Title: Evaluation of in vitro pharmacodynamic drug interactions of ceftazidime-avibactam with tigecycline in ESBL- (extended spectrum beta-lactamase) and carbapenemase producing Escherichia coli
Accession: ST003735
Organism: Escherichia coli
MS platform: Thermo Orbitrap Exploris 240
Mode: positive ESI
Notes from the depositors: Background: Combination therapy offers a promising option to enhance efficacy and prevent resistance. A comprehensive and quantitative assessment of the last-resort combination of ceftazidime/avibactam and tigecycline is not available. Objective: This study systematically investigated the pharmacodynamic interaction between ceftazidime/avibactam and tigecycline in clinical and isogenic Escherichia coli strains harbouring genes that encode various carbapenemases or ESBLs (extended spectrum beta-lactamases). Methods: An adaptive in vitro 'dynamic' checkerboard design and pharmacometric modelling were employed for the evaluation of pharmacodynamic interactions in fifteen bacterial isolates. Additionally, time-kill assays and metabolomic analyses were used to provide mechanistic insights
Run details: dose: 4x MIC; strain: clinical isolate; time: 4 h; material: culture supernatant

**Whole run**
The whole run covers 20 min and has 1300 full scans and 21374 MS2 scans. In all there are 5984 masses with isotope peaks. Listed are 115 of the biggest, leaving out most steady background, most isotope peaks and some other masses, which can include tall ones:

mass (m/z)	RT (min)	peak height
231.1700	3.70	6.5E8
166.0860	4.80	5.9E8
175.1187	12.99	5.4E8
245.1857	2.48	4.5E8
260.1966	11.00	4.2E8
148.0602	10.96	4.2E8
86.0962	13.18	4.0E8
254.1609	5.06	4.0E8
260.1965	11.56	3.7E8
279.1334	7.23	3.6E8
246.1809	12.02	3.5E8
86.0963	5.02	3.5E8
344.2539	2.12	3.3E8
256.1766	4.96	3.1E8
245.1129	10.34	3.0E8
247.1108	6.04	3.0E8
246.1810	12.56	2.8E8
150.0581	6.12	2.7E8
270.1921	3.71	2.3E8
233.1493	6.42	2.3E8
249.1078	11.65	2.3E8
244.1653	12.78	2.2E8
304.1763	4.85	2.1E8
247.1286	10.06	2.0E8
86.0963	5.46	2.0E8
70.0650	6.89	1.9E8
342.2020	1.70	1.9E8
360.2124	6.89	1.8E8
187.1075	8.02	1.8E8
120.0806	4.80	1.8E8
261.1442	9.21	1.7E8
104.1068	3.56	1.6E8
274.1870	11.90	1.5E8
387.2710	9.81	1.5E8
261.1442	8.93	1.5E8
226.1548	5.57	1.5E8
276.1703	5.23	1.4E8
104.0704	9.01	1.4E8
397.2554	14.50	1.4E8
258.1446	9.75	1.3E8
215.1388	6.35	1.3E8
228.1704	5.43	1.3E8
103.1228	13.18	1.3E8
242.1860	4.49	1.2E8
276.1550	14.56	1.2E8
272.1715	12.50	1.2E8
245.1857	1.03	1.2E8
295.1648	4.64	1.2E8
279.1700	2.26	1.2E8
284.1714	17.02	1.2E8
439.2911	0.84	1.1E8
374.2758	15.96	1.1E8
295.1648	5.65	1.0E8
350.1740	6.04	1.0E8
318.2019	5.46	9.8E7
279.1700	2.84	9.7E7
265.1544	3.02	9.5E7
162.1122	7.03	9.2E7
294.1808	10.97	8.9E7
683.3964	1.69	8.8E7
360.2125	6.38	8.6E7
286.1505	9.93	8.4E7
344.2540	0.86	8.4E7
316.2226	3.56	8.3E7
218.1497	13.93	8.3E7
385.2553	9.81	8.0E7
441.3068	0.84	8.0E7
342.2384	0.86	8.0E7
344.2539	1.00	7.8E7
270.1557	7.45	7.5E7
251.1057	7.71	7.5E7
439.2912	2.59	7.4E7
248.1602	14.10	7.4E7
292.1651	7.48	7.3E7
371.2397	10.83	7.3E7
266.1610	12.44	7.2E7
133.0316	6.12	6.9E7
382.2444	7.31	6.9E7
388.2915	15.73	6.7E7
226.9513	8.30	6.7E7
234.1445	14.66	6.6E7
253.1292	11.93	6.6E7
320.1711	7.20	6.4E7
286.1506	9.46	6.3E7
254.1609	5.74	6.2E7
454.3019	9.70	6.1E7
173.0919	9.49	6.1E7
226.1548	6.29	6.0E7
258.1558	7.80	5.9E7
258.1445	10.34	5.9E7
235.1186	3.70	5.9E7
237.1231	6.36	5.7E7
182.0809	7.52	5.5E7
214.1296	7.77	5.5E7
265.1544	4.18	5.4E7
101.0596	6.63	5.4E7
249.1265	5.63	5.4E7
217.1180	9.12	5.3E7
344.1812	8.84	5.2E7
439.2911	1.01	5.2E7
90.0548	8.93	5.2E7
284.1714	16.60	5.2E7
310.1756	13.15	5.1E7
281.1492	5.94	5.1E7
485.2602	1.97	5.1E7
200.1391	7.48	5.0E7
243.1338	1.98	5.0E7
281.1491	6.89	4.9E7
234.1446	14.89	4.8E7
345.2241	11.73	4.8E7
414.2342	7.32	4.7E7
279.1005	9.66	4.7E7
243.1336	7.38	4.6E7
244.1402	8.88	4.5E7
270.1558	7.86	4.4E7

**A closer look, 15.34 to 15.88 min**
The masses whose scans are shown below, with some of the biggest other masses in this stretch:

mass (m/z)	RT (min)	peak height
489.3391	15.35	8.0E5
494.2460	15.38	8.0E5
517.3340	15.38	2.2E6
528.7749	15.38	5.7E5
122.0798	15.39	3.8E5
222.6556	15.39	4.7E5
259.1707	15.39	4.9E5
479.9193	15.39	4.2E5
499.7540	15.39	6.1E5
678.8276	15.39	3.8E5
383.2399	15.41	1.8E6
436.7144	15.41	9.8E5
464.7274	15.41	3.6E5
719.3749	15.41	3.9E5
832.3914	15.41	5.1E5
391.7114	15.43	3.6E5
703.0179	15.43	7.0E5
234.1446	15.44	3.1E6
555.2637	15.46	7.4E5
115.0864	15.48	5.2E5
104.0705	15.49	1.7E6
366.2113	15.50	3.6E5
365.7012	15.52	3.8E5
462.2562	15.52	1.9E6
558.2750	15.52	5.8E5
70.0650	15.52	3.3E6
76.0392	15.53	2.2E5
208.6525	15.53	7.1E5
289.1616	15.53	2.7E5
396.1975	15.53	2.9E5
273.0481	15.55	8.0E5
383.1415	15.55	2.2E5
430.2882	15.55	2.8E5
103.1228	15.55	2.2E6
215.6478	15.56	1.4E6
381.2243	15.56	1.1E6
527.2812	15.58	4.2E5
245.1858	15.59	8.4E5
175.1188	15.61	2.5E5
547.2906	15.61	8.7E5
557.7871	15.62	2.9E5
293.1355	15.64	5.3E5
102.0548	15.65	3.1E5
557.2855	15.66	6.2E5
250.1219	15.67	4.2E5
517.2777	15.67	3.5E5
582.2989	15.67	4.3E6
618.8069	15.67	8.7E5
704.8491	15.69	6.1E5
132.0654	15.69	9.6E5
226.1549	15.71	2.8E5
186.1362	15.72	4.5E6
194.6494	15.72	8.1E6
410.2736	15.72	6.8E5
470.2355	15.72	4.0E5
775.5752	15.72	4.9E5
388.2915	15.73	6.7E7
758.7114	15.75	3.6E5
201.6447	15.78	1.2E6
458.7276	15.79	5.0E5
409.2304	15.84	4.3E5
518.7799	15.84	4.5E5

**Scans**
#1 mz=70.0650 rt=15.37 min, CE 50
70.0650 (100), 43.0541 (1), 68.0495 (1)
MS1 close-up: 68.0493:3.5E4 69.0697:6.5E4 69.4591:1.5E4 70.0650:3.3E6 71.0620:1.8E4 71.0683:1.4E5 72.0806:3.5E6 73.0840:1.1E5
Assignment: Composition C4H8N+; not identified further.
Annotated peaks: 70.0650 = C4H8N+ precursor; 43.0541 = C3H7+

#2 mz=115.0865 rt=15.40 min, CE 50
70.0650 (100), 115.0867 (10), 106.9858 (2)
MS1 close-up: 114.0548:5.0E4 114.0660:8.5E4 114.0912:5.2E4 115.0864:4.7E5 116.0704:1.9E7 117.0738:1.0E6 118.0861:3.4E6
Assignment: Composition C5H11N2O+; not identified further. Class: Carboxylic acids and derivatives. This scan alone may not settle the call.
Ranked candidates: 3-aminopiperidin-2-one, NC1CCCNC1=O as [M+H]+, p=31%; Ornithine, NCCCC(N)C(=O)O as [M+H-H2O]+, p=25%; prolinamide, NC(=O)C1CCCN1 as [M+H]+, p=6%; none of these, p=38%
Annotated peaks: 115.0867 = C5H11N2O+ precursor; 70.0650 = C4H8N+

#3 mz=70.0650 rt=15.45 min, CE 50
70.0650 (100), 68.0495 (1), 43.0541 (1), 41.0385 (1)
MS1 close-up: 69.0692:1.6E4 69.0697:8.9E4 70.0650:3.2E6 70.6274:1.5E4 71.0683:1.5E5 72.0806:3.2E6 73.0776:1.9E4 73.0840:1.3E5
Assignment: Composition C4H8N+; not identified further.
Annotated peaks: 70.0650 = C4H8N+ precursor; 43.0541 = C3H7+; 41.0385 = C3H5+

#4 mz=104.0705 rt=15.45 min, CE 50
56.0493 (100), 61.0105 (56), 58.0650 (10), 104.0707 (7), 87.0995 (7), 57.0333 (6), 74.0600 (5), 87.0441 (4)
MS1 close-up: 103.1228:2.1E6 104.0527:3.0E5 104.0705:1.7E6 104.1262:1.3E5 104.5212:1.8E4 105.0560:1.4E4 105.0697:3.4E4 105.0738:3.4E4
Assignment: C4H10NO2+; most likely C4H9NO2 as [M+H]+. No structure assigned.
Ranked candidates for C4H9NO2 [M+H]+: (3-aminooxetan-3-yl)methanol, NC1(CO)COC1, p=11%; none of these, p=89%
Annotated peaks: 104.0707 = C4H10NO2+ precursor; 74.0600 = C3H8NO+; 58.0650 = C3H8N+; 57.0333 = C3H5O+; 56.0493 = C3H6N+

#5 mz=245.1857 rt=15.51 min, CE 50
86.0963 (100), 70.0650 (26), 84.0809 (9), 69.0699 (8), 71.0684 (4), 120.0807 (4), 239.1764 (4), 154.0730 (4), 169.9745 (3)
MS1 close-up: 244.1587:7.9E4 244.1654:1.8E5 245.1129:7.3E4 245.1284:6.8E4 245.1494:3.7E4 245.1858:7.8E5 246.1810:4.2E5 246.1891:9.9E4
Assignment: [M+H]+ of C12H24N2O3; a weak lead is H-Leu-Ile-OH, CCC(C)C(NC(=O)C(N)CC(C)C)C(=O)O or something close to it. Class: Carboxylic acids and derivatives.
Annotated peaks: 86.0963 = C5H12N+; 84.0809 = C5H10N+; 70.0650 = C4H8N+; 69.0699 = C5H9+

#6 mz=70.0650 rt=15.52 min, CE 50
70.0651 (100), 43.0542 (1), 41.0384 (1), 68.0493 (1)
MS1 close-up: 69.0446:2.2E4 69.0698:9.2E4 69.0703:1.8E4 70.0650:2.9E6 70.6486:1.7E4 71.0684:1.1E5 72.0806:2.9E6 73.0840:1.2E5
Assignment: Composition C4H8N+; not identified further.
Annotated peaks: 70.0651 = C4H8N+ precursor; 43.0542 = C3H7+; 41.0384 = C3H5+

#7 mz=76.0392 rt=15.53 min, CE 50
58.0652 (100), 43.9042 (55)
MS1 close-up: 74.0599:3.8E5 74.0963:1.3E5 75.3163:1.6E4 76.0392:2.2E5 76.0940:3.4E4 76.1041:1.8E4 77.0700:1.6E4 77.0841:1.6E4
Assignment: Tentative composition C2H6NO2+. This scan alone may not settle the call. Some main peaks are unassigned, so the spectrum may be mixed.

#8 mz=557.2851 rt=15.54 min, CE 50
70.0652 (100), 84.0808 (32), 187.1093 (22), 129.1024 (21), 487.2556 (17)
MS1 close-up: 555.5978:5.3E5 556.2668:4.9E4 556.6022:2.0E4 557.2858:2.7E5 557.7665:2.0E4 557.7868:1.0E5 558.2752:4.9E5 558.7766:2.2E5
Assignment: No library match. No formula scored well. Fragments with one fitting formula: 129.1024 C6H13N2O+, 84.0808 C5H10N+, 70.0652 C4H8N+. Commonly read as 84.0808 (lysine or pipecolate immonium), 70.0652 (proline immonium), though other structures fit.

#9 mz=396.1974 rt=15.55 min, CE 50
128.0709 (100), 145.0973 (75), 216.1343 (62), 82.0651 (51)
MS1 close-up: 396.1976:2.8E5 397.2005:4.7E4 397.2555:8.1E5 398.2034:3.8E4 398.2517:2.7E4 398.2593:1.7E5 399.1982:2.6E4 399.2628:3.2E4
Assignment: Tentative composition C15H30N3O9+. This scan alone may not settle the call.
Annotated peaks: 216.1343 = C9H18N3O3+; 145.0973 = C6H13N2O2+; 128.0709 = C6H10NO2+; 82.0651 = C5H8N+

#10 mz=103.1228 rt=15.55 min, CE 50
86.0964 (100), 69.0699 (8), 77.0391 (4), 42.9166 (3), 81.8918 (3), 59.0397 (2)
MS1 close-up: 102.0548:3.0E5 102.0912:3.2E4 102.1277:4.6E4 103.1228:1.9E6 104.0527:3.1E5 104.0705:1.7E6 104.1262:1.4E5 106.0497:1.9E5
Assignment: Likely Cadaverine, NCCCCCN (C5H14N2, [M+H]+). Class: Organonitrogen compounds.
Ranked candidates for C5H14N2 [M+H]+: Cadaverine, NCCCCCN, p=86%; none of these, p=14%
Annotated peaks: 86.0964 = C5H12N+

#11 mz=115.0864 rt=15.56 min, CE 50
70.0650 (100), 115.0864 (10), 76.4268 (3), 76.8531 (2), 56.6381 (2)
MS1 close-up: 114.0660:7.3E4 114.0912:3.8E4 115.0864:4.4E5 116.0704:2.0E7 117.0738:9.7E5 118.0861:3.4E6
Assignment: Composition C5H11N2O+; not identified further. Class: Carboxylic acids and derivatives. This scan alone may not settle the call.
Ranked candidates: 3-aminopiperidin-2-one, NC1CCCNC1=O as [M+H]+, p=31%; Ornithine, NCCCC(N)C(=O)O as [M+H-H2O]+, p=25%; prolinamide, NC(=O)C1CCCN1 as [M+H]+, p=6%; none of these, p=38%
Annotated peaks: 115.0864 = C5H11N2O+ precursor; 70.0650 = C4H8N+

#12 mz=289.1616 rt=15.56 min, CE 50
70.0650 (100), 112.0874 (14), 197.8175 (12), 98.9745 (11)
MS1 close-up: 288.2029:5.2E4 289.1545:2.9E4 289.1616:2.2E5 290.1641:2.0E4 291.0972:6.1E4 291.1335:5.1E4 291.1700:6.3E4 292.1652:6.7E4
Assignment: Likely Arg-Gly-Gly, NC(N)=NCCCC(N)C(=O)NCC(=O)NCC(=O)O or a close isomer (C10H20N6O4, [M+H]+).
Annotated peaks: 112.0874 = C5H10N3+; 70.0650 = C4H8N+

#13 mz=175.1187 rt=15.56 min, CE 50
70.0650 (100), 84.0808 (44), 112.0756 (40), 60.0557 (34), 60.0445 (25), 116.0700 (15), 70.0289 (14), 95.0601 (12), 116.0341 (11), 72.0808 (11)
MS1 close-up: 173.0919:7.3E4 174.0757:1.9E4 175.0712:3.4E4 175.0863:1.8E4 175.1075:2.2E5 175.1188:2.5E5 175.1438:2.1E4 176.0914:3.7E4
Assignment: Likely Arginine, NC(N)=NCCCC(N)C(=O)O (C6H14N4O2, [M+H]+). Class: Carboxylic acids and derivatives. The spectrum may be mixed.
Ranked candidates for C6H14N4O2 [M+H]+: Arginine, NC(N)=NCCCC(N)C(=O)O, p=73%; none of these, p=27%
Annotated peaks: 116.0700 = C5H10NO2+; 95.0601 = C5H7N2+; 84.0808 = C5H10N+; 72.0808 = C4H10N+; 70.0650 = C4H8N+; 70.0289 = C3H4NO+; 60.0445 = C2H6NO+

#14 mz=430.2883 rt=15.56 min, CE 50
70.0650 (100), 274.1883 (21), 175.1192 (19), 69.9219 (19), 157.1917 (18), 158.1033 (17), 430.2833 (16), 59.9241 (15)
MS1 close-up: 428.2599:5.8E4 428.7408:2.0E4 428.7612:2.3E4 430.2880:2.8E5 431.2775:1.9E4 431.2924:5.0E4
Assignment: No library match. No formula scored well. Fragments with one fitting formula: 70.0650 C4H8N+. Commonly read as 70.0650 (proline immonium), though other structures fit.

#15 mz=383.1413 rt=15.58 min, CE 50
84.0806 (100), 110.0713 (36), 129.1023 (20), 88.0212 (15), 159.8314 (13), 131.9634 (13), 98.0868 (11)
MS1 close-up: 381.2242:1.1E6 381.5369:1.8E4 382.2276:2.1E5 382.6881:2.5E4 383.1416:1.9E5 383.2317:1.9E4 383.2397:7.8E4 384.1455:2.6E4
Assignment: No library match. No formula scored well. Fragments with one fitting formula: 129.1023 C6H13N2O+, 110.0713 C5H8N3+, 84.0806 C5H10N+. Commonly read as 110.0713 (histidine immonium), 84.0806 (lysine or pipecolate immonium), though other structures fit.

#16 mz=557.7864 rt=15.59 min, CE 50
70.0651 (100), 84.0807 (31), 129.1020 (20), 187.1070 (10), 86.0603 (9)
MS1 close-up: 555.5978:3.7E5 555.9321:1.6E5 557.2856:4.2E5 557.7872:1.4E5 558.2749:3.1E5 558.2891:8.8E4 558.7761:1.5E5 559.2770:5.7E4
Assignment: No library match. No formula scored well. Fragments with one fitting formula: 129.1020 C6H13N2O+, 86.0603 C4H8NO+, 84.0807 C5H10N+, 70.0651 C4H8N+. Commonly read as 84.0807 (lysine or pipecolate immonium), 70.0651 (proline immonium), though other structures fit. The spectrum may be mixed.

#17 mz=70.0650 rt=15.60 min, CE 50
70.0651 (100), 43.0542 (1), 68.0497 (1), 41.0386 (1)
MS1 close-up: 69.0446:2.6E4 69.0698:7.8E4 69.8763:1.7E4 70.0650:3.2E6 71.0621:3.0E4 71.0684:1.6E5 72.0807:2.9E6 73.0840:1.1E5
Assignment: Composition C4H8N+; not identified further.
Annotated peaks: 70.0651 = C4H8N+ precursor; 43.0542 = C3H7+; 41.0386 = C3H5+

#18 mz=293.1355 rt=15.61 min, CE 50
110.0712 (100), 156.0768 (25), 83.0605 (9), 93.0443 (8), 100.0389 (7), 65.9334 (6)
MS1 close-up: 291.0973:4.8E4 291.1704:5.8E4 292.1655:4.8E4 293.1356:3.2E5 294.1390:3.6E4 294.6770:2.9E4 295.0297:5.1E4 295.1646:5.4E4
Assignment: Likely His-his, NC(Cc1c[nH]cn1)C(=O)NC(Cc1c[nH]cn1)C(=O)O or a close isomer (C12H16N6O3, [M+H]+). Class: Carboxylic acids and derivatives.
Annotated peaks: 156.0768 = C6H10N3O2+; 110.0712 = C5H8N3+; 100.0389 = C4H6NO2+; 93.0443 = C5H5N2+; 83.0605 = C4H7N2+

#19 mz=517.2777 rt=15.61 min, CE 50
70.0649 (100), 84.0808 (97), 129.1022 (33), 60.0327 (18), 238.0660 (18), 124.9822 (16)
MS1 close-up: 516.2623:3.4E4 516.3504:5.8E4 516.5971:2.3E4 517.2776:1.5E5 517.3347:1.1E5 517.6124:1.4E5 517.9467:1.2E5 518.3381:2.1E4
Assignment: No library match. No formula scored well. Fragments with one fitting formula: 129.1022 C6H13N2O+, 84.0808 C5H10N+, 70.0649 C4H8N+. Commonly read as 84.0808 (lysine or pipecolate immonium), 70.0649 (proline immonium), though other structures fit. The spectrum may be mixed.

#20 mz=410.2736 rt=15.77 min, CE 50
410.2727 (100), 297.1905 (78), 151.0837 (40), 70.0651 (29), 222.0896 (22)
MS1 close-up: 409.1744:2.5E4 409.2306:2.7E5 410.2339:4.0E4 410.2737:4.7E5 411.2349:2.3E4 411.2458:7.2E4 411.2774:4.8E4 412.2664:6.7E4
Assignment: C18H37N5NaO4+; most likely C18H37N5O4 as [M+Na]+. No structure assigned. This scan alone may not settle the call.
Ranked candidates for C18H37N5O4 [M+Na]+: Lys-Lys-Ile, CCC(C)C(NC(=O)C(CCCCN)NC(=O)C(N)CCCCN)C(=O)O, p=11%; Lys-Lys-Leu, CC(C)CC(NC(=O)C(CCCCN)NC(=O)C(N)CCCCN)C(=O)O, p=4%; none of these, p=85%
Annotated peaks: 410.2727 = C18H37N5NaO4+ precursor; 151.0837 = C6H12N2NaO+; 70.0651 = C4H8N+

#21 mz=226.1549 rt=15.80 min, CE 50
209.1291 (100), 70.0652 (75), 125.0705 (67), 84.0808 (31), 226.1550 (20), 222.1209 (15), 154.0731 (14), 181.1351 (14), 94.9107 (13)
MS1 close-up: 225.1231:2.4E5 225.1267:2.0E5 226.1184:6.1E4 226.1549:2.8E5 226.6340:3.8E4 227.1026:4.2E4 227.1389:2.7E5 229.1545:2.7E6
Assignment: C11H20N3O2+; most likely C11H19N3O2 as [M+H]+. No structure assigned. Class: Carboxylic acids and derivatives.
Annotated peaks: 226.1550 = C11H20N3O2+ precursor; 209.1291 = C11H17N2O2+; 154.0731 = C7H10N2O2+•; 125.0705 = C6H9N2O+; 84.0808 = C5H10N+; 70.0652 = C4H8N+

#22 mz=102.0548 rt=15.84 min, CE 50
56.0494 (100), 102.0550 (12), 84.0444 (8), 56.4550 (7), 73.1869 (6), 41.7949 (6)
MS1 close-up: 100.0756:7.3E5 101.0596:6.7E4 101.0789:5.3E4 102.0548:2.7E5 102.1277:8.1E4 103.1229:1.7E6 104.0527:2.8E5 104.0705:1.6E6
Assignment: Composition C4H8NO2+; not identified further. May be an in-source fragment.
Annotated peaks: 102.0550 = C4H8NO2+ precursor; 84.0444 = C4H6NO+; 56.0494 = C3H6N+

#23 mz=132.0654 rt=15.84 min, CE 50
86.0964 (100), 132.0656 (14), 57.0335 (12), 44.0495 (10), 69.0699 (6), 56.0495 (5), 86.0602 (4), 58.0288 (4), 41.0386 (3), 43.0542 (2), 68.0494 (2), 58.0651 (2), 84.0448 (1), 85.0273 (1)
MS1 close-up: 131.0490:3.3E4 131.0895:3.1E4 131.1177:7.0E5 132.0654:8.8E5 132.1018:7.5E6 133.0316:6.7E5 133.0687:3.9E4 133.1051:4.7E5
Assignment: Composition C5H10NO3+; not identified further. Some main peaks are unassigned, so the spectrum may be mixed. The spectrum may be mixed.

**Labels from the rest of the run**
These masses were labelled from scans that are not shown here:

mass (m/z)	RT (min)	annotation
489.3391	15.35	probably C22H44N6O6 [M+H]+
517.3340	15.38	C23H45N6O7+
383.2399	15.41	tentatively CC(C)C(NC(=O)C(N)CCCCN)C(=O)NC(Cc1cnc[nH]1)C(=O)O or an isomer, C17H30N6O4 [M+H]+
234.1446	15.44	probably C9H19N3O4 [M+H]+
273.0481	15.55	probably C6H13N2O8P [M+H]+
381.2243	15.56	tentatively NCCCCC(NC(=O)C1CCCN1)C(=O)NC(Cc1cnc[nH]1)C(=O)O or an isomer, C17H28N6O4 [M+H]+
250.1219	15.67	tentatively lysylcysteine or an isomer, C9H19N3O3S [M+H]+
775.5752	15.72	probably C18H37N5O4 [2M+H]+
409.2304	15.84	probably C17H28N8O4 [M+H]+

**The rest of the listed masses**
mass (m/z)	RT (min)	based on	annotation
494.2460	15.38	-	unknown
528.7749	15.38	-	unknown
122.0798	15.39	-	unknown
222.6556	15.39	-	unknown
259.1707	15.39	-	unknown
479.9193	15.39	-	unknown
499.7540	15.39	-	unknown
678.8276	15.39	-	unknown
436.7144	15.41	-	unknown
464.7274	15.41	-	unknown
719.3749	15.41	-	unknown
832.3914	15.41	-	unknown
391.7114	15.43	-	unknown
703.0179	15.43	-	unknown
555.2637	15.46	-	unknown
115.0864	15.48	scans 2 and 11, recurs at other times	probably C5H11N2O+ (perhaps background, or a peak's tail)
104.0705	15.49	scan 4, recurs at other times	probably C4H9NO2 [M+H]+ (perhaps background, or a peak's tail)
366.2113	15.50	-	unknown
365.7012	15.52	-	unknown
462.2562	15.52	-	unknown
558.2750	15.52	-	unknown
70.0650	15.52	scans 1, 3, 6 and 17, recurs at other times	C4H8N+ (perhaps background, or a peak's tail)
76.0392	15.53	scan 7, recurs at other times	tentatively C2H6NO2+ (the spectrum may be mixed) (perhaps background, or a peak's tail)
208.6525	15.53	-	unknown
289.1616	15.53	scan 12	likely Arg-Gly-Gly or an isomer, C10H20N6O4 [M+H]+
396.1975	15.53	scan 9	tentatively C15H30N3O9+
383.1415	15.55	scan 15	unknown
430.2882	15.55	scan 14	unknown
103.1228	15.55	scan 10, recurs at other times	likely Cadaverine, C5H14N2 [M+H]+ (perhaps background, or a peak's tail)
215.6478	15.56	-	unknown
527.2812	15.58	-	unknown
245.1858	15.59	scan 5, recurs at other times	tentatively H-Leu-Ile-OH or an isomer, C12H24N2O3 [M+H]+ (perhaps background, or a peak's tail)
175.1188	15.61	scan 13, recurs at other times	likely Arginine, C6H14N4O2 [M+H]+ (the spectrum may be mixed) (perhaps background, or a peak's tail)
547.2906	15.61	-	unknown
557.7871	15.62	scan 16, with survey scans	probably an isotope peak of 557.2855
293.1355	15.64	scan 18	likely His-his or an isomer, C12H16N6O3 [M+H]+
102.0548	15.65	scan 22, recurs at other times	C4H8NO2+ (perhaps background, or a peak's tail)
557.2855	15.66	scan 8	unknown
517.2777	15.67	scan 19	unknown
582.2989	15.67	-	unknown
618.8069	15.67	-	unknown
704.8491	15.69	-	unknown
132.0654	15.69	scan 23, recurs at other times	probably C5H10NO3+ (the spectrum may be mixed) (perhaps background, or a peak's tail)
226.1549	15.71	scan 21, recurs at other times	probably C11H19N3O2 [M+H]+ (perhaps background, or a peak's tail)
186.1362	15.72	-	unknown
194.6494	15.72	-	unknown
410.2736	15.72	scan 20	probably C18H37N5O4 [M+Na]+
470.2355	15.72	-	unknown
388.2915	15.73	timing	probably [M+H]+ of the molecule that gives 410.2736 (C18H37N5O4)
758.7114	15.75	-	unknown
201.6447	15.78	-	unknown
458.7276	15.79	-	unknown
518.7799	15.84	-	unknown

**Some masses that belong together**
- At 15.72 min, 2 masses probably come from one molecule, C18H37N5O4: 410.2736 [M+Na]+ and 388.2915 [M+H]+.